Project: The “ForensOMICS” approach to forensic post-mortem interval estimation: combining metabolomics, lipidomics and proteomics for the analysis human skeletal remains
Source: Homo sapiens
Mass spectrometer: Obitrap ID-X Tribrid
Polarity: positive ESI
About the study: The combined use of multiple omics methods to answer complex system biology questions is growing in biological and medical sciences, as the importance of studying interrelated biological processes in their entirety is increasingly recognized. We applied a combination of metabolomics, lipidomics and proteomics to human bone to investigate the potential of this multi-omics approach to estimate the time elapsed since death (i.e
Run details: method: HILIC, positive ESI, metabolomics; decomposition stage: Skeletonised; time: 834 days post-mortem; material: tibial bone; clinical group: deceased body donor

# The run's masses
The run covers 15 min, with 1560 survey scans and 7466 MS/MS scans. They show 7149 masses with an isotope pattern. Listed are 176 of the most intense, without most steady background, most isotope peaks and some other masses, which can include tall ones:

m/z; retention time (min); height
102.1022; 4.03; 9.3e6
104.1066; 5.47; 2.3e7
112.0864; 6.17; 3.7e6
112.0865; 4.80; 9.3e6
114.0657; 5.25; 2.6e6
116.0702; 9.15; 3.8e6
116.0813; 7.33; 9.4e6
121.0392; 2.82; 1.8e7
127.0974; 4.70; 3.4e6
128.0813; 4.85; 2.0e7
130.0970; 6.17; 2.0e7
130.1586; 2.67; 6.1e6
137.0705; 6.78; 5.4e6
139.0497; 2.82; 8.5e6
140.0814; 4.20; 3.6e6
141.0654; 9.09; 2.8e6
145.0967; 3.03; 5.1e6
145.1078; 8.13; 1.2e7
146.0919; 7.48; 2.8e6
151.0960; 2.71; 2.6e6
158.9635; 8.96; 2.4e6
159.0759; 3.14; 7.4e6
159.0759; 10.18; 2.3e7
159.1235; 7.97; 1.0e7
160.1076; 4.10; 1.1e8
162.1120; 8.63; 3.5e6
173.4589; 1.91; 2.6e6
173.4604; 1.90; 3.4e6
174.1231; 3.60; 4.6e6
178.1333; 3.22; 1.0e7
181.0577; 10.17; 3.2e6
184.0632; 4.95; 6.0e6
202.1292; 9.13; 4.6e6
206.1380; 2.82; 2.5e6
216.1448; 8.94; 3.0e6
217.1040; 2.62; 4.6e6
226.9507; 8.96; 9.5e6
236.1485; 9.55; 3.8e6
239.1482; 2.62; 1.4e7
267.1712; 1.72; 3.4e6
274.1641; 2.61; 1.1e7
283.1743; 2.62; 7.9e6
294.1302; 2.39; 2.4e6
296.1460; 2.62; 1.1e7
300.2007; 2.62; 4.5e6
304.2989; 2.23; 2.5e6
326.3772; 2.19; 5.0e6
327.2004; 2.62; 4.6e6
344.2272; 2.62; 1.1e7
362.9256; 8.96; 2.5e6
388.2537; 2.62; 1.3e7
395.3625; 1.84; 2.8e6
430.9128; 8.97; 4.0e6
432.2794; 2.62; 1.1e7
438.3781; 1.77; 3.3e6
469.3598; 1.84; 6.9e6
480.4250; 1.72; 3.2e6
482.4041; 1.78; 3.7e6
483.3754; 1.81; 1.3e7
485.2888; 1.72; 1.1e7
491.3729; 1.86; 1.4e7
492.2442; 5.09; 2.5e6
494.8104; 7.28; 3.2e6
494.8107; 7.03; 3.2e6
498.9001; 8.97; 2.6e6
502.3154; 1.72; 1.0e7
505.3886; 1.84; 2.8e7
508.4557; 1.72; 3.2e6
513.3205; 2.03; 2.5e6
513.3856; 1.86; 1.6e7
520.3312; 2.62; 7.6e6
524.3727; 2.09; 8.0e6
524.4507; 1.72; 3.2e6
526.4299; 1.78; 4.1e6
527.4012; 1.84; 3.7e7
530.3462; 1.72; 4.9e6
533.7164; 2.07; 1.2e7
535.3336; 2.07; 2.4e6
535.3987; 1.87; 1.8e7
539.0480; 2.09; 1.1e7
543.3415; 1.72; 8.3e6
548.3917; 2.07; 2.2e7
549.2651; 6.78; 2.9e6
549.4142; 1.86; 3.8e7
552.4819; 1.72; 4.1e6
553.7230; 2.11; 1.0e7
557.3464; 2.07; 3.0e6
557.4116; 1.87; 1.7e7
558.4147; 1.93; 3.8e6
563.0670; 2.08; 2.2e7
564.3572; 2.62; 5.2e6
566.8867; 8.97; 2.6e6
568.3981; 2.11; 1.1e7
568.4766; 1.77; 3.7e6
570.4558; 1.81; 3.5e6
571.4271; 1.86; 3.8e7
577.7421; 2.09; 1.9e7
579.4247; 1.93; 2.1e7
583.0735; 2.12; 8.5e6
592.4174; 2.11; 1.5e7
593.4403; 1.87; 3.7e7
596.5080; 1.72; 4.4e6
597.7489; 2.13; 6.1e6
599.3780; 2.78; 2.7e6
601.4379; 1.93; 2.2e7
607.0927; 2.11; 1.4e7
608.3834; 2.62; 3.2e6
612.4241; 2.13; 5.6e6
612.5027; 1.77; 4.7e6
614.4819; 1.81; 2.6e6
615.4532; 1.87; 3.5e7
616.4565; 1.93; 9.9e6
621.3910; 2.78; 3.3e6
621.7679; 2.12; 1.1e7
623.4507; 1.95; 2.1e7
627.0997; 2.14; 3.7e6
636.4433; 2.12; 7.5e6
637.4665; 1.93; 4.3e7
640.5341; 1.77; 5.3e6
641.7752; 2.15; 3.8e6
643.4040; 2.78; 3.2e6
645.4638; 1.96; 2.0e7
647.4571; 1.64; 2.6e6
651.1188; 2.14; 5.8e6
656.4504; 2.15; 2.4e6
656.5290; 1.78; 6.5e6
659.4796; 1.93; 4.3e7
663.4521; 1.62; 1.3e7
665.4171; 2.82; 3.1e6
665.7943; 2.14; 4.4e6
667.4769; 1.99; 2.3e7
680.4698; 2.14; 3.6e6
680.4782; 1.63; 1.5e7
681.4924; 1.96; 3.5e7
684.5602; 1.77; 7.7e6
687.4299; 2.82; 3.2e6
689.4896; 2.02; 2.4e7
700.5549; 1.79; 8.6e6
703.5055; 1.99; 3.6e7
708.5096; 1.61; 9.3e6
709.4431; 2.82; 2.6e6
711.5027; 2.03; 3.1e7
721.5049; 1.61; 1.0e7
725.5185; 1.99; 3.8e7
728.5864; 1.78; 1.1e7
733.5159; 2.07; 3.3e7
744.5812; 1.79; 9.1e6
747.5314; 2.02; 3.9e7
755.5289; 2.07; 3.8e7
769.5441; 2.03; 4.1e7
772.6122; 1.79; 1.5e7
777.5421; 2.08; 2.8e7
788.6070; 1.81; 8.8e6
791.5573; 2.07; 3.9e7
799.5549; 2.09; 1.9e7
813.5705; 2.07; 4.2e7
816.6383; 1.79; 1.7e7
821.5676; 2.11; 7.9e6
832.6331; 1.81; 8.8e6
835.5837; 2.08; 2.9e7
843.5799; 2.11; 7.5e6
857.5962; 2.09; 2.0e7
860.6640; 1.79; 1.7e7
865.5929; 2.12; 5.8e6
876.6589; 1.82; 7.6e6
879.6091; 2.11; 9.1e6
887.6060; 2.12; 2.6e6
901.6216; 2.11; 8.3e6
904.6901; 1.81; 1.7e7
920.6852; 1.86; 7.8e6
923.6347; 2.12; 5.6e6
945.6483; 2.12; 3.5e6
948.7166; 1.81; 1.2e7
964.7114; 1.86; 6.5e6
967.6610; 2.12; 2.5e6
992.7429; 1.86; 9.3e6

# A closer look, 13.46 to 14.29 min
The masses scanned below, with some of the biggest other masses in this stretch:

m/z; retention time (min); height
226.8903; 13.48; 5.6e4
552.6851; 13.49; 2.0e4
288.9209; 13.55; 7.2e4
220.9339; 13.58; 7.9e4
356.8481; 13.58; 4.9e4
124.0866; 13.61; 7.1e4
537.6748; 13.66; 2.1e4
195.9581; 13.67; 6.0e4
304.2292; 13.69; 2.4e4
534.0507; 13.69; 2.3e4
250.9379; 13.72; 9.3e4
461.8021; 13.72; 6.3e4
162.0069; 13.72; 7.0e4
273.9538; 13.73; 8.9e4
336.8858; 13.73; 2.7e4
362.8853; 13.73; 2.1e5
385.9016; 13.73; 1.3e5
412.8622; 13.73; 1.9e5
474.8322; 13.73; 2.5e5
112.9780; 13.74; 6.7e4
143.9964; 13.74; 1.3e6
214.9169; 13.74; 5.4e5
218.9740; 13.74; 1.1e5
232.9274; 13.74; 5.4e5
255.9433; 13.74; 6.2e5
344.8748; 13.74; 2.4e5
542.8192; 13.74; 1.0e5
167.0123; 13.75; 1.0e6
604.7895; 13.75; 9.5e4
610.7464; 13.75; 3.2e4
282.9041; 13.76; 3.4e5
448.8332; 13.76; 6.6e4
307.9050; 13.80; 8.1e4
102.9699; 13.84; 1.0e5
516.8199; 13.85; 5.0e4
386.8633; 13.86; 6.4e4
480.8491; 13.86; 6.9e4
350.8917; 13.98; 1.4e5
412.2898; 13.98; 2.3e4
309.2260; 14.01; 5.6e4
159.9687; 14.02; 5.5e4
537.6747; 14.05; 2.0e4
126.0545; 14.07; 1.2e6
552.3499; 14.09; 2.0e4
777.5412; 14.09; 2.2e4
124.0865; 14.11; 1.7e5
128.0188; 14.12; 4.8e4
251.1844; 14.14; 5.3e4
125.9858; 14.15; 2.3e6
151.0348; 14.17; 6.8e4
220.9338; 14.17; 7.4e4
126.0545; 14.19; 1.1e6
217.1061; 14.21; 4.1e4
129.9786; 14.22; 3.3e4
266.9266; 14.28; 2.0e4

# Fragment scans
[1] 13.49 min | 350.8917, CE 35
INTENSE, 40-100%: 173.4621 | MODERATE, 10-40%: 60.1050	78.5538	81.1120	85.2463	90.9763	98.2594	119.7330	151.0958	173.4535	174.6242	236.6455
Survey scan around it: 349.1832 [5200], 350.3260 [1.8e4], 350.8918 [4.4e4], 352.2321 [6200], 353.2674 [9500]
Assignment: Likely inorganic or metal-containing ion. A better scan would help confirm this. Confidence 0.78.

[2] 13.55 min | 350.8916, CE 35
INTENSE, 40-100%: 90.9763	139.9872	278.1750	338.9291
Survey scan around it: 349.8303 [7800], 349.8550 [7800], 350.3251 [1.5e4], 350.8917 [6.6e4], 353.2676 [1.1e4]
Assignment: Likely inorganic or metal-containing ion. Confidence 0.65.

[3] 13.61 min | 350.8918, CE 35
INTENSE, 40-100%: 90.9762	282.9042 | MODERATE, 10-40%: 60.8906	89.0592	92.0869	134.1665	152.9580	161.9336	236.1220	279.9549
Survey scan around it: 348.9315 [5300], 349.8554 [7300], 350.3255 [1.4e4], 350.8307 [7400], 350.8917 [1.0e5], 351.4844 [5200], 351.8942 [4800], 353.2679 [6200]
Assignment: Likely inorganic or metal-containing ion. Confidence 0.65.

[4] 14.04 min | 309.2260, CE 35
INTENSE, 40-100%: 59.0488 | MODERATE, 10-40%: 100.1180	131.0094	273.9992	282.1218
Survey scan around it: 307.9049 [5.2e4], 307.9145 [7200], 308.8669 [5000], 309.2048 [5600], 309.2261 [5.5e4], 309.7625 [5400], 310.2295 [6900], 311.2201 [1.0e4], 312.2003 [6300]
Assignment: Tentatively PPG (5), CC(O)COC(C)COC(C)COC(C)COC(C)CO (C15H32O6, [M+H]+). Confidence 0.65.
Annotated peaks:
  59.0488 C3H7O+
Candidates for C15H32O6 [M+H]+, with the chance of each:
  PPG (5), CC(O)COC(C)COC(C)COC(C)COC(C)CO, p=0.65
  something else, p=0.35

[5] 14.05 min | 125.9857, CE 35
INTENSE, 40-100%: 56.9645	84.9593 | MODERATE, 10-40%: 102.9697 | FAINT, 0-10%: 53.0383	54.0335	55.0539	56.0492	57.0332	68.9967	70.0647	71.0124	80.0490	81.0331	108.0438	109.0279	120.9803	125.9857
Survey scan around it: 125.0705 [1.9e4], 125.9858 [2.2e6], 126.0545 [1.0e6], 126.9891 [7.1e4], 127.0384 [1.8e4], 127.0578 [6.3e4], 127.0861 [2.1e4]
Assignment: Reads as calcium adduct ion (CaC3H4NO2+). Confidence 0.65.

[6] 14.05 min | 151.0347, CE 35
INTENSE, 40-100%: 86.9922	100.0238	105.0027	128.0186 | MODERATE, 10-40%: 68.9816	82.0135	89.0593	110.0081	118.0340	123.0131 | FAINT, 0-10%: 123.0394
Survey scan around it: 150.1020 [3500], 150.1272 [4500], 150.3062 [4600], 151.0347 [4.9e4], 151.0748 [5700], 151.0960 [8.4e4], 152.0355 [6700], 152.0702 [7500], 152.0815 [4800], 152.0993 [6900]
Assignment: Reads as magnesium adduct ion (MgC5H7N2O2+). Confidence 0.79. The spectrum may be mixed.

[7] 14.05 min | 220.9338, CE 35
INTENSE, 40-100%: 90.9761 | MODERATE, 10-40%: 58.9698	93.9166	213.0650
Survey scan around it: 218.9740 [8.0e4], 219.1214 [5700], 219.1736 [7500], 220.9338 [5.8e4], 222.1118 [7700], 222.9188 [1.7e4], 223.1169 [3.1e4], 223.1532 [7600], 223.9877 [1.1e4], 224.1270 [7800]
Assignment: Likely inorganic or metal-containing ion. Confidence 0.65.

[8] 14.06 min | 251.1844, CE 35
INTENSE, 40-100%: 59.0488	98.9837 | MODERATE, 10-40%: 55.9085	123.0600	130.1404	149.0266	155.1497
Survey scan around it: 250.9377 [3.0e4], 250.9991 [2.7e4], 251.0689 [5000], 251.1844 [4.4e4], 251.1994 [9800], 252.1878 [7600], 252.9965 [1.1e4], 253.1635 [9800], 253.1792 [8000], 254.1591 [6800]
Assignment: Ion C12H27O5+, likely [M+H]+ of C12H26O5; structure open. Much of the strong signal is not assigned to this ion. The spectrum may be mixed.

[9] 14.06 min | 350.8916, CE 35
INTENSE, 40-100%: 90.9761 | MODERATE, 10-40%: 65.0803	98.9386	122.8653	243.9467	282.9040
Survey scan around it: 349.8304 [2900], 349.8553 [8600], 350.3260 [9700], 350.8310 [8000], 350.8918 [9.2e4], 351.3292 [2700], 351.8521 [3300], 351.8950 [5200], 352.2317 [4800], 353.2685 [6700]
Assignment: Likely inorganic or metal-containing ion. Confidence 0.65.

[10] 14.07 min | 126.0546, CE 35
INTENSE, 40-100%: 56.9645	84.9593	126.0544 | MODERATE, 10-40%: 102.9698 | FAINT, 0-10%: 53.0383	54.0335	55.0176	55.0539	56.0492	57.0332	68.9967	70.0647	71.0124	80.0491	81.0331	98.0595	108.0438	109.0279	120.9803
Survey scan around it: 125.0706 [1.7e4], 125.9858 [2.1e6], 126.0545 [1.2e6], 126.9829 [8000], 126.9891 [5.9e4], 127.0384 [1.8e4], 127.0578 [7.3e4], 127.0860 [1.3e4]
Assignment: Composition C6H8NO2+; not identified further. Much of the strong signal is not assigned to this ion. The spectrum may be mixed.

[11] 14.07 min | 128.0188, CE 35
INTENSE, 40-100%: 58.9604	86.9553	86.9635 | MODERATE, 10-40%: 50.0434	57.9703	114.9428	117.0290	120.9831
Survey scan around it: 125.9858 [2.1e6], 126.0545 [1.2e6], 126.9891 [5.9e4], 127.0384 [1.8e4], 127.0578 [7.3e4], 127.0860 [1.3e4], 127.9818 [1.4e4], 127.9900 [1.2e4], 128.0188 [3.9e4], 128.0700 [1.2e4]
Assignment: Likely inorganic or metal-containing ion. A better scan would help confirm this. Confidence 0.78. The spectrum may be mixed.

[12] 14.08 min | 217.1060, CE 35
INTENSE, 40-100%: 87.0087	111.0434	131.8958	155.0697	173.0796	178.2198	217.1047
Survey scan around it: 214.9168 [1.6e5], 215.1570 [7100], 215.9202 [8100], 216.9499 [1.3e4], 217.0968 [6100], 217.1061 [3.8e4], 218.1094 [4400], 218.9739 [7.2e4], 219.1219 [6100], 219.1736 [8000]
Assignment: Best ion formula, uncertain: C10H17O5+. This spectrum alone may not be enough to confirm it. Confidence 0.62.
Annotated peaks:
  111.0434 C6H7O2+
  155.0697 C8H11O3+ loss of C2H6O2
  173.0796 C8H13O4+ loss of C2H4O
  217.1047 C10H17O5+ (precursor)
Candidates, with the chance of each:
  bis(2-hydroxyethyl) hexanedioate, O=C(CCCCC(=O)OCCO)OCCO as [M+H-H2O]+, p=0.07
  Lactone G (AA-DEG), O=C1CCCCC(=O)OCCOCCO1 as [M+H]+, p=0.07
  6-[2-(2-hydroxyethoxy)ethoxy]-6-oxohexanoic acid, O=C(O)CCCCC(=O)OCCOCCO as [M+H-H2O]+, p=0.05
  something else, p=0.81

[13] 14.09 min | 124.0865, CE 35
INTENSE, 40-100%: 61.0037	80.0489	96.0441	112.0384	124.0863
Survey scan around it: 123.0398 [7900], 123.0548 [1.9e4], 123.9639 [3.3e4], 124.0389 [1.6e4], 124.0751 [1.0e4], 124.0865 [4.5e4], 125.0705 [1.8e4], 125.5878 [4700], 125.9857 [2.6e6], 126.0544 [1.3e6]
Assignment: Best ion formula, uncertain: C6H10N3+. The spectrum may be mixed.

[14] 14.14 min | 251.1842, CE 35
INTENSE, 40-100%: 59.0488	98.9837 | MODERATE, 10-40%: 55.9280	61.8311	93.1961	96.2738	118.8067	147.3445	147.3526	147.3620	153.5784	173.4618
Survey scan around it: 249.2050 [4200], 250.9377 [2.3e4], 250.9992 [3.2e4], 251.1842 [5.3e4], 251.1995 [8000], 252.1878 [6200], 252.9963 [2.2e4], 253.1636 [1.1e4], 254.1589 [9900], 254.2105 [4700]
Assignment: Composition C12H27O5+; not identified further. A better scan would help confirm this. Much of the strong signal is not assigned to this ion. The spectrum may be mixed.

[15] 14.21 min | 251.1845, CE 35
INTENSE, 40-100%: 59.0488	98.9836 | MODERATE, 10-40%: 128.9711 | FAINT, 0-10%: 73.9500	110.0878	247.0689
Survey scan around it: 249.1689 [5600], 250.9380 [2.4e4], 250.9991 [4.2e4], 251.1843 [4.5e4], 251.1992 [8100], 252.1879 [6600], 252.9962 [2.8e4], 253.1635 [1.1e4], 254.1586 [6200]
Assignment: Tentatively Tetrapropylene glycol, CC(O)COC(C)COC(C)COC(C)CO (C12H26O5, [M+H]+). A better scan would help confirm this. Confidence 0.64. The spectrum may be mixed.
Annotated peaks:
  59.0488 C3H7O+
Candidates for C12H26O5 [M+H]+, with the chance of each:
  Tetrapropylene glycol, CC(O)COC(C)COC(C)COC(C)CO, p=0.64
  CC(O)COC(C)COCC(C)OCC(C)O, p=0.05
  something else, p=0.31

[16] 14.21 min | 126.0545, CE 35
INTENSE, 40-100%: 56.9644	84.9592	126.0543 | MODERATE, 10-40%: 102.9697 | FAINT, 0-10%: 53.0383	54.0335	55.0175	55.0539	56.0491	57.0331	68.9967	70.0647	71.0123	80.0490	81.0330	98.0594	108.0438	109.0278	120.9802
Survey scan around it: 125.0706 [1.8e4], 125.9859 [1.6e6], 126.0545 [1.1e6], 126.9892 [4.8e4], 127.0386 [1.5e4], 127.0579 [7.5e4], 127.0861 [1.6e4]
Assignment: Composition C6H8NO2+; not identified further. Much of the strong signal is not assigned to this ion. The spectrum may be mixed.

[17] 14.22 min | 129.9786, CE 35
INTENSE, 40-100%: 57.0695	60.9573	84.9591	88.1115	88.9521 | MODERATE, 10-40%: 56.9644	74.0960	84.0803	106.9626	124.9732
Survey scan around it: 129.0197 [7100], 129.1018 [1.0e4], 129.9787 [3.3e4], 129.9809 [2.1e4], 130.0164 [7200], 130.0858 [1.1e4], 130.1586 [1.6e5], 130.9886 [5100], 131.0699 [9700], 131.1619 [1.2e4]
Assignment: Likely inorganic or metal-containing ion. Confidence 0.80. The spectrum may be mixed.

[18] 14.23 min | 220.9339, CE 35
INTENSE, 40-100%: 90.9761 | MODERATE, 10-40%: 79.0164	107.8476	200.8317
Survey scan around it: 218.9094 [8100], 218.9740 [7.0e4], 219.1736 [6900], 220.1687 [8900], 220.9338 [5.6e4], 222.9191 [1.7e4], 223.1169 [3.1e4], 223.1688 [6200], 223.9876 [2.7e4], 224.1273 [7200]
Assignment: Likely inorganic or metal-containing ion. Confidence 0.65.

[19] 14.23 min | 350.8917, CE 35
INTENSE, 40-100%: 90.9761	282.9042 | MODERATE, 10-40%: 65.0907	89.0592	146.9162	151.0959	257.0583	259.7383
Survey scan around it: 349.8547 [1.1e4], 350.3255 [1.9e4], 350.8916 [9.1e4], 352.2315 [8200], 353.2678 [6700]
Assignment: Likely inorganic or metal-containing ion. A better scan would help confirm this. Confidence 0.78.

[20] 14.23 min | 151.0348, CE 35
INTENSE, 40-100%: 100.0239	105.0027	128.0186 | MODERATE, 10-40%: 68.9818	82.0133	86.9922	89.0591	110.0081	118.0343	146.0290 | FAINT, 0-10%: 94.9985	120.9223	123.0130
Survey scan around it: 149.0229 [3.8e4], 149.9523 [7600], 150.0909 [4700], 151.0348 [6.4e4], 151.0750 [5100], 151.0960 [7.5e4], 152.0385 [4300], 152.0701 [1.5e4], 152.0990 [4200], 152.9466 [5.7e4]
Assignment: Reads as magnesium adduct ion (MgC5H7N2O2+). Confidence 0.79. The spectrum may be mixed.

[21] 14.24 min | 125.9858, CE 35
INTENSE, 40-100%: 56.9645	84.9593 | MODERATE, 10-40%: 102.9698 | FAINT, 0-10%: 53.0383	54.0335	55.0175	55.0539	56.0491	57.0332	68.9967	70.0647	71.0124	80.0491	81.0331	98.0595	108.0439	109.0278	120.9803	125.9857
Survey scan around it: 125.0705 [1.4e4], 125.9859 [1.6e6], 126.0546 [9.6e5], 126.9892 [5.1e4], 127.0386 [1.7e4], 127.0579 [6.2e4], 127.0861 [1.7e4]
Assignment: Reads as calcium adduct ion (CaC3H4NO2+). Confidence 0.65.

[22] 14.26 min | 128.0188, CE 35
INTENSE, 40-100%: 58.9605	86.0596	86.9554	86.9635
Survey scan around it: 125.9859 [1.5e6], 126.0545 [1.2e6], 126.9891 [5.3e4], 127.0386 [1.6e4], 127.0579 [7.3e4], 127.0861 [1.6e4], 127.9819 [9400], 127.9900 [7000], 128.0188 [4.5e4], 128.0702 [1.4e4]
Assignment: Likely inorganic or metal-containing ion. Confidence 0.80.

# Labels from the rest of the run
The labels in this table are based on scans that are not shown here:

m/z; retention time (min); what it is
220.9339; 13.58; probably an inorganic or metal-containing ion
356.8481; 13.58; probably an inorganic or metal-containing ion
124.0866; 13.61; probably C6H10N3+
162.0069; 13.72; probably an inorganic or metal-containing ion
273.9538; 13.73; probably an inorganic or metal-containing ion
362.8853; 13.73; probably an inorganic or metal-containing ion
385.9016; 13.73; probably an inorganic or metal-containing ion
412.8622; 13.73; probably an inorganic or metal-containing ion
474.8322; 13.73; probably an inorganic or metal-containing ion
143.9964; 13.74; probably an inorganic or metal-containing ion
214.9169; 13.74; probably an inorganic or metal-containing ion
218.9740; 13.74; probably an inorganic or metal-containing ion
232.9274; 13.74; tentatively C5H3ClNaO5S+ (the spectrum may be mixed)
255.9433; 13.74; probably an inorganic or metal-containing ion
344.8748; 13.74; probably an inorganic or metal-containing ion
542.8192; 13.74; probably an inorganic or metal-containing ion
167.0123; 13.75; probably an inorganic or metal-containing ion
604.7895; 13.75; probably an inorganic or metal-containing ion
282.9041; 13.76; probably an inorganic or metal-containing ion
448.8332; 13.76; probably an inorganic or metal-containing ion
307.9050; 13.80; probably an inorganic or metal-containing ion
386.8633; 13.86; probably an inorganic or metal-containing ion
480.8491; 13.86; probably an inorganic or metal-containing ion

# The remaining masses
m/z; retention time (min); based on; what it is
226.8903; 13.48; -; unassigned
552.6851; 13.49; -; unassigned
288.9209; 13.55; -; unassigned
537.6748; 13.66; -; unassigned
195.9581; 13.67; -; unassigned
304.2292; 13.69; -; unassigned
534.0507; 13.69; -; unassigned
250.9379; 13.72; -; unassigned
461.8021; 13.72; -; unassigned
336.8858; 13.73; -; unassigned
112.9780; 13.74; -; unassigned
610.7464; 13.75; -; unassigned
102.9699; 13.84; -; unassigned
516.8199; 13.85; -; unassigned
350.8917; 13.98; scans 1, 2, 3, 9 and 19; probably an inorganic or metal-containing ion
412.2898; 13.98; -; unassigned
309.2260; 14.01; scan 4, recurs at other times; tentatively PPG (5), C15H32O6 [M+H]+, usually a lab contaminant (perhaps background, or a peak's tail)
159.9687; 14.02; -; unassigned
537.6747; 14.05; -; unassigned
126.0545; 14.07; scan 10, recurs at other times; probably C6H8NO2+ (the spectrum may be mixed) (perhaps background, or a peak's tail)
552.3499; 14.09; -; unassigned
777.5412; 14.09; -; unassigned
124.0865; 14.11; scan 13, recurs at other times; tentatively C6H10N3+ (the spectrum may be mixed) (perhaps background, or a peak's tail)
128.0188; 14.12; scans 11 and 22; probably an inorganic or metal-containing ion
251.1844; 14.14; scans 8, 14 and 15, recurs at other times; tentatively Tetrapropylene glycol, C12H26O5 [M+H]+ (the spectrum may be mixed), usually a lab contaminant (perhaps background, or a peak's tail)
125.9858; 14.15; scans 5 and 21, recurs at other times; probably a calcium adduct ion (perhaps background, or a peak's tail)
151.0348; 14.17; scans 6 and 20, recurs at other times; probably a magnesium adduct ion (perhaps background, or a peak's tail)
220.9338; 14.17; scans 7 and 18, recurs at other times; probably an inorganic or metal-containing ion (perhaps background, or a peak's tail)
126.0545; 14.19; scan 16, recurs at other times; probably C6H8NO2+ (the spectrum may be mixed) (perhaps background, or a peak's tail)
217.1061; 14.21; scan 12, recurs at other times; tentatively C10H17O5+ (perhaps background, or a peak's tail)
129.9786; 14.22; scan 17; probably an inorganic or metal-containing ion
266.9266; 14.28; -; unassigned